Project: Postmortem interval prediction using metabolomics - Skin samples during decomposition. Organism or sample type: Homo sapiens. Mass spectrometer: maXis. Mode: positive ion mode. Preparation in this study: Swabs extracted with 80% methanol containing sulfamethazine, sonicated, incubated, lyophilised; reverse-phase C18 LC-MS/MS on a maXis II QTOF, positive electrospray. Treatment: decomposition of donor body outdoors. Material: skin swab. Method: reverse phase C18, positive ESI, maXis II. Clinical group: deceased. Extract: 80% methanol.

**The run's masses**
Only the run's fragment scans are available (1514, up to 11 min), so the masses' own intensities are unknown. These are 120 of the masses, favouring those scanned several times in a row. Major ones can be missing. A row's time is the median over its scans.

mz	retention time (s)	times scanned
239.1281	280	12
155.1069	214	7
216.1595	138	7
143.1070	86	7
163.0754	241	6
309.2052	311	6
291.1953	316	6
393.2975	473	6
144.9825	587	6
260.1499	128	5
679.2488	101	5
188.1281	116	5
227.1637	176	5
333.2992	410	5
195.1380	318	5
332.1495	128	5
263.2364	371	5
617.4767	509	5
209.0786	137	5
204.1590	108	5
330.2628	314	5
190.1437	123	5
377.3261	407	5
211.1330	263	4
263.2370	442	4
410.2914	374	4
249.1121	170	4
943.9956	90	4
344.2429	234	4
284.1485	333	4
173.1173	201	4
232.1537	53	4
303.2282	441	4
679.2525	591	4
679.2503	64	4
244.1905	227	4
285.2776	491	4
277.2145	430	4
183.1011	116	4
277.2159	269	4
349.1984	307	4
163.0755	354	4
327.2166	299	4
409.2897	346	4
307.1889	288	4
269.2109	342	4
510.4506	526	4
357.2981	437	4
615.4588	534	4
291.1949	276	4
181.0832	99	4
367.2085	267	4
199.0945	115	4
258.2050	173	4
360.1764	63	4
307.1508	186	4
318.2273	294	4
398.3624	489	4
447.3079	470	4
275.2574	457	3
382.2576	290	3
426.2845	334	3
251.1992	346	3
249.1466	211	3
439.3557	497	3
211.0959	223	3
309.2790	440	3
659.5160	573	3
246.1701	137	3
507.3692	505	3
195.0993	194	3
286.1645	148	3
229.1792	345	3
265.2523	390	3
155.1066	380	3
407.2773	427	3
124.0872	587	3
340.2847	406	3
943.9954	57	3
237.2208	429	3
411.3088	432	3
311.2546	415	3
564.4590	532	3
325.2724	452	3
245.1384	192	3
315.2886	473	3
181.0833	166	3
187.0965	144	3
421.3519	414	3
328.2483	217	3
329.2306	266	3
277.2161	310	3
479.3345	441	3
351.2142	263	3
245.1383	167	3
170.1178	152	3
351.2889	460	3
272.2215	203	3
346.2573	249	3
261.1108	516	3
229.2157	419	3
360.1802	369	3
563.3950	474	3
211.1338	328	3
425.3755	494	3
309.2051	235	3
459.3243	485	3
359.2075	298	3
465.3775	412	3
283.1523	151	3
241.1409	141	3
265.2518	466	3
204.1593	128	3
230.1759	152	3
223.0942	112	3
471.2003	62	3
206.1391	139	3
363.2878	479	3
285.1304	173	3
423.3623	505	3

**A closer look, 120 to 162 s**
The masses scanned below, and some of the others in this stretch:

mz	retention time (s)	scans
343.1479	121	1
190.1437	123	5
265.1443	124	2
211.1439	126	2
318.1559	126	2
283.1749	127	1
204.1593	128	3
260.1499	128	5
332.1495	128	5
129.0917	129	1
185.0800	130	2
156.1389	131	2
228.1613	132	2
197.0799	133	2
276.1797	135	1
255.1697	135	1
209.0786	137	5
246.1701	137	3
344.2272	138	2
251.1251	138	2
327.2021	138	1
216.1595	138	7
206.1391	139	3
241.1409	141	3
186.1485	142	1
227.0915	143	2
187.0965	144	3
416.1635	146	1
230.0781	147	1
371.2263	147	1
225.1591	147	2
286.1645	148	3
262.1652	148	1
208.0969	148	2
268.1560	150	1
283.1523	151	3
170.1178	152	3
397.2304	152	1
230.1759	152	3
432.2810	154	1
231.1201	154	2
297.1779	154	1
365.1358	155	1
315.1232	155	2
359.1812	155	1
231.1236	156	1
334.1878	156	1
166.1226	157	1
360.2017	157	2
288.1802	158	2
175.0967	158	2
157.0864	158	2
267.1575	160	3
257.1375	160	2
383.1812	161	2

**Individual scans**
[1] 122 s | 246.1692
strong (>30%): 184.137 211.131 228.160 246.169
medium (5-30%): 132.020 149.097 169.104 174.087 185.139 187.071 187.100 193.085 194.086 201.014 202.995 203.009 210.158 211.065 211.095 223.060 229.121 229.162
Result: Ion formula probably C12H24NO4+.

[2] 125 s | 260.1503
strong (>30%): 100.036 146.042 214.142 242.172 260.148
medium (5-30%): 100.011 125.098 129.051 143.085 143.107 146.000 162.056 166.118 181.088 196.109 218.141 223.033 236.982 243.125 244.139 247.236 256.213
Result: Ion formula C12H22NO5+; adduct and structure open. A better scan would help confirm this.

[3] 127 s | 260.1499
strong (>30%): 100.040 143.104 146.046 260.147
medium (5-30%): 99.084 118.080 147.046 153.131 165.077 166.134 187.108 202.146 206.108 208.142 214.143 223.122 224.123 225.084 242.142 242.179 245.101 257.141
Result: Likely formula C12H21NO5 ([M+H]+, ion C12H22NO5+). A better scan would help confirm this. Confidence 0.88.
Possible structures for C12H21NO5 [M+H]+ (probability): CCCCCC(=O)CC(NC(C)C(=O)O)C(=O)O (in silico), p=16%; none of these, p=84%
Annotated peaks: 260.147 C12H22NO5+ precursor; 214.143 C11H20NO3+ (CH2O2 lost); 202.146 C10H20NO3+ (C2H2O2 lost); 165.077 C6H13O5+ (C6H9N lost); 146.046 C5H8NO4+; 100.040 C4H6NO2+

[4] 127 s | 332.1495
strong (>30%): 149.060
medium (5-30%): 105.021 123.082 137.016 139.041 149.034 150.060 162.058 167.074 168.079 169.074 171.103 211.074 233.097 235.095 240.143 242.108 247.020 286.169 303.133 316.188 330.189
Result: Ion formula probably C18H22NO5+. Confidence 0.55.
Annotated peaks: 235.095 C13H15O4+ (C5H7NO lost); 233.097 C17H13O+; 211.074 C14H11O2+; 171.103 C9H15O3+; 149.060 C9H9O2+; 139.041 C7H7O3+; 123.082 C8H11O+

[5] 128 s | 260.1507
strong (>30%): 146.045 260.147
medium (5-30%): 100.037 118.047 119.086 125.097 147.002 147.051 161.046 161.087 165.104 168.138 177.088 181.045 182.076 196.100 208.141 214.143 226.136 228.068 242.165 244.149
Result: Ion formula probably C12H22NO5+. A better scan would help confirm this.

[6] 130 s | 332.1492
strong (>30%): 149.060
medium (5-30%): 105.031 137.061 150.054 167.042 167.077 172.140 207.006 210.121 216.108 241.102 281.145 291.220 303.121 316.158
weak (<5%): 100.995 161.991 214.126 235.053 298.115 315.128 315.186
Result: Ion formula probably C18H22NO5+. Confidence 0.57.
Possible structures for C18H18O5 [M+NH4]+ (probability): Diethylene glycol dibenzoate, O=C(OCCOCCOC(=O)c1ccccc1)c1ccccc1, p=18%; none of these, p=82%
Annotated peaks: 303.121 C17H19O5+ (CH3N lost); 150.054 C8H8NO2+; 149.060 C9H9O2+; 137.061 C8H9O2+

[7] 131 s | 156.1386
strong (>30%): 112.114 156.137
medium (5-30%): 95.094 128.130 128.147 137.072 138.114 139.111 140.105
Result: Ion formula C9H18NO+; adduct and structure open. A better scan would help confirm this.

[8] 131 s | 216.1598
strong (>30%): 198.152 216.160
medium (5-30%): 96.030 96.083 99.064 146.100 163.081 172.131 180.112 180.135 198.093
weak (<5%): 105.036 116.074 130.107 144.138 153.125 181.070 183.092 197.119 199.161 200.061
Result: Ion formula C11H22NO3+; adduct and structure open. A better scan would help confirm this.

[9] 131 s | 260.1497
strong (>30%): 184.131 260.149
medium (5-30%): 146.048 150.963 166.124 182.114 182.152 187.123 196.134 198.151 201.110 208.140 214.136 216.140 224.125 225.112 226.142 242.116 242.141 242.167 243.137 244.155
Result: Ion formula probably C12H22NO5+. A better scan would help confirm this.

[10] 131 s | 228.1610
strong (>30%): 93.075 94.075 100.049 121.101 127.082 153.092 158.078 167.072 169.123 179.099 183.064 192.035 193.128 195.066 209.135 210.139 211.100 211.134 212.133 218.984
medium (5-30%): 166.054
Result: Ion formula probably C12H22NO3+. A better scan would help confirm this.

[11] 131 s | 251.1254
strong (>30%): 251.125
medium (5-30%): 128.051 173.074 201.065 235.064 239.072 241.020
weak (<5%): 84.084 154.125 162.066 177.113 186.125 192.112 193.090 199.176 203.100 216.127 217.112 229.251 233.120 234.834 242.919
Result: Ion formula probably C12H20NaO4+. This ion alone may not settle the call.

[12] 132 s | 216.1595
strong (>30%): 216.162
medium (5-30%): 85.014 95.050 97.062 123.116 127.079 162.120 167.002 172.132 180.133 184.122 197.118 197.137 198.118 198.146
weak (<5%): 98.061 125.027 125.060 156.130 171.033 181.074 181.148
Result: Ion formula probably C11H22NO3+.

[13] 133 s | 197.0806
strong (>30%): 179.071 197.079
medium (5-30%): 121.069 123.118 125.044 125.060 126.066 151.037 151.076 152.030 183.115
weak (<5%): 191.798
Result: Mass differences fit H2O to 179.071, CH2O2 to 151.076.

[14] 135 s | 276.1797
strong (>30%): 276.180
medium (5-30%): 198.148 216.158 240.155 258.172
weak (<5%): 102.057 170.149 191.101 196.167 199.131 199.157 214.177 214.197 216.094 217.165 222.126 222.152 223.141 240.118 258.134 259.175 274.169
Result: Likely formula C13H25NO5 ([M+H]+, ion C13H26NO5+). Confidence 0.89.
Annotated peaks: 276.180 C13H26NO5+ precursor; 258.172 C13H24NO4+ (H2O lost); 216.158 C11H22NO3+ (C2H4O2 lost); 199.131 C11H19O3+ (C2H7NO2 lost); 198.148 C11H20NO2+ (C2H6O3 lost)

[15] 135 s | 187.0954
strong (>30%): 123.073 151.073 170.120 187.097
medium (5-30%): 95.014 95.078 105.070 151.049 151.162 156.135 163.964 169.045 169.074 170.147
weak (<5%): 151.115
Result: Ion formula probably C9H15O4+. A better scan would help confirm this.

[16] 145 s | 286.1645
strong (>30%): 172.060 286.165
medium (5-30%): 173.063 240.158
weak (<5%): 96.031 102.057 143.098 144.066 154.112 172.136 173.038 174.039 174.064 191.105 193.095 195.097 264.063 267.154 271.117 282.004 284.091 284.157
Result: Likely formula C14H23NO5 ([M+H]+, ion C14H24NO5+). Confidence 0.92.
Annotated peaks: 286.165 C14H24NO5+ precursor; 240.158 C13H22NO3+ (CH2O2 lost); 172.060 C7H10NO4+

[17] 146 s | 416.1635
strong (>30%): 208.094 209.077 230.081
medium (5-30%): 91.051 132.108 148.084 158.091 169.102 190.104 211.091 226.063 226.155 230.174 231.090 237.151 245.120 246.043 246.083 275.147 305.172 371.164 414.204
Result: Mass differences fit C2H8NO4P to 275.147. Ranked ion formulas (unconfirmed): C21H26N3O4S+ 0.43.

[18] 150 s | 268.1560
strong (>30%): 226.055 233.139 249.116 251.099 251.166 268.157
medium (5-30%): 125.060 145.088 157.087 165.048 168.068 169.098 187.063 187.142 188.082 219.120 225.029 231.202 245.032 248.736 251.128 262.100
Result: Ion formula probably C14H22NO4+. This ion alone may not settle the call.

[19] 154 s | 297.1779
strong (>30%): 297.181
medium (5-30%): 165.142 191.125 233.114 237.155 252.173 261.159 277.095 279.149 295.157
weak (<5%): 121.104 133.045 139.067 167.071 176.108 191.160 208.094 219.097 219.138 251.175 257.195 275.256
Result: Mass differences fit 2 H2O to 261.159, CH2O2 to 251.175.

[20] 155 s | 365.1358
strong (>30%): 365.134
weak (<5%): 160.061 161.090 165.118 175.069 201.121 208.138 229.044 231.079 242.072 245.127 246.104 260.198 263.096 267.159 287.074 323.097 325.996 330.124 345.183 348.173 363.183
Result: Ion formula C20H22NaO5+; adduct and structure open. This ion alone may not settle the call.

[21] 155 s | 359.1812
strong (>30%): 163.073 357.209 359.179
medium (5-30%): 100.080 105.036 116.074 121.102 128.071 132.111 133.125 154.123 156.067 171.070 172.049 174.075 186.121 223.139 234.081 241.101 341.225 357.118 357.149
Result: By mass alone: 121.102 C9H13+.

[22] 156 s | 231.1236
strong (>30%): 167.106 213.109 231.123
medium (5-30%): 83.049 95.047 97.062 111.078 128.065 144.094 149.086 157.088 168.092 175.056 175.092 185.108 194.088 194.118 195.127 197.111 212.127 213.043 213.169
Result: Ion formula probably C11H19O5+. A better scan would help confirm this.

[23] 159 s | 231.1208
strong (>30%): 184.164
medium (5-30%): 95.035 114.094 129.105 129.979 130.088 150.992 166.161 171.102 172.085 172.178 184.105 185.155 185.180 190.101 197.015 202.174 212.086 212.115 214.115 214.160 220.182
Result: Ion formula probably C11H19O5+. A better scan would help confirm this. Some main peaks are unassigned, so the spectrum may be mixed.

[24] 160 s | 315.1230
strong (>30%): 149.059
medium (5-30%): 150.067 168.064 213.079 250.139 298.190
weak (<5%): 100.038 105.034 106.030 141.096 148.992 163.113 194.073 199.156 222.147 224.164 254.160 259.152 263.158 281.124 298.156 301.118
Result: [M+H]+ of C18H18O5; a weak lead is Diethylene glycol dibenzoate, O=C(OCCOCCOC(=O)c1ccccc1)c1ccccc1 or something close to it. Confidence 0.57.
Possible structures for C18H18O5 [M+H]+ (probability): Diethylene glycol dibenzoate, O=C(OCCOCCOC(=O)c1ccccc1)c1ccccc1, p=43%; none of these, p=57%
Annotated peaks: 163.113 C11H15O+; 149.059 C9H9O2+; 105.034 C7H5O+

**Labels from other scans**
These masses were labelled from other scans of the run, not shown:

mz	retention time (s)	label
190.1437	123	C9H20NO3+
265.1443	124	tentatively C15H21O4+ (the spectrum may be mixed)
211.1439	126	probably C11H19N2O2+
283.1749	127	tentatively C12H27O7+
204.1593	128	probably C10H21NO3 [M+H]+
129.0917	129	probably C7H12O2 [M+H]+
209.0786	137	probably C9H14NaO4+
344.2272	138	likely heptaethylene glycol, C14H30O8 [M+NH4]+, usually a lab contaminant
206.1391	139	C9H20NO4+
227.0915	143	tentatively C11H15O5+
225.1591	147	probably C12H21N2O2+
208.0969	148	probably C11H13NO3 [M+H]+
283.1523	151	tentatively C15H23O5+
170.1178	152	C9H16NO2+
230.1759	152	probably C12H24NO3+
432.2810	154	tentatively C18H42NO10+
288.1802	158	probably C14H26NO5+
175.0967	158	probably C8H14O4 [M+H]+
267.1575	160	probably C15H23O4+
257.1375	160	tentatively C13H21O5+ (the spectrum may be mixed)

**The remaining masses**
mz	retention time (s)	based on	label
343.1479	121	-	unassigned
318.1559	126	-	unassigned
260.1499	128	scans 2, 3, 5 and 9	probably C12H21NO5 [M+H]+
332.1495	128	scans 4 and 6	tentatively C18H22NO5+
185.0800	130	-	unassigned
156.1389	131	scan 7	probably C9H18NO+
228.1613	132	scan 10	tentatively C12H22NO3+
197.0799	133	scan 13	unassigned
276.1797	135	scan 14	probably C13H25NO5 [M+H]+
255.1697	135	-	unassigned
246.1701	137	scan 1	tentatively C12H24NO4+
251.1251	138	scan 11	tentatively C12H20NaO4+
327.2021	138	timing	probably [M+H]+ of the molecule that gives 344.2272 (likely heptaethylene glycol), usually a lab contaminant
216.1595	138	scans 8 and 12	probably C11H22NO3+
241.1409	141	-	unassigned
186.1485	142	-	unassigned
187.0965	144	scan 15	tentatively C9H15O4+
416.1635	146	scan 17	unassigned
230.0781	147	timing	probably [M+Na]+ of the molecule that gives 208.0969 (C11H13NO3)
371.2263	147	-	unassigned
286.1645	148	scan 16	probably C14H23NO5 [M+H]+
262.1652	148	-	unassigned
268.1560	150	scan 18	tentatively C14H22NO4+
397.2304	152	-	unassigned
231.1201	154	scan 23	tentatively C11H19O5+ (the spectrum may be mixed)
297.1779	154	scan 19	unassigned
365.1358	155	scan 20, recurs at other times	probably C20H22NaO5+ (perhaps background, or a peak's tail)
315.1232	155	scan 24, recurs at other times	tentatively Diethylene glycol dibenzoate or an isomer, C18H18O5 [M+H]+, usually a lab contaminant (perhaps background, or a peak's tail)
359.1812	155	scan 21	unassigned
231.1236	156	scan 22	tentatively C11H19O5+
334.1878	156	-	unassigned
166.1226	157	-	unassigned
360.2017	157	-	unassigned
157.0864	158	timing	probably [M+H-H2O]+ of the molecule that gives 175.0967 (C8H14O4)
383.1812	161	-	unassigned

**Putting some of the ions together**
- At 138 s, 2 masses probably come from one molecule, likely heptaethylene glycol (C14H30O8), usually a lab contaminant: 344.2272 [M+NH4]+ and 327.2021 [M+H]+.
- At 148 s, 2 masses probably come from one molecule, C11H13NO3: 208.0969 [M+H]+ and 230.0781 [M+Na]+.
- At 158 s, 2 masses probably come from one molecule, C8H14O4: 175.0967 [M+H]+ and 157.0864 [M+H-H2O]+.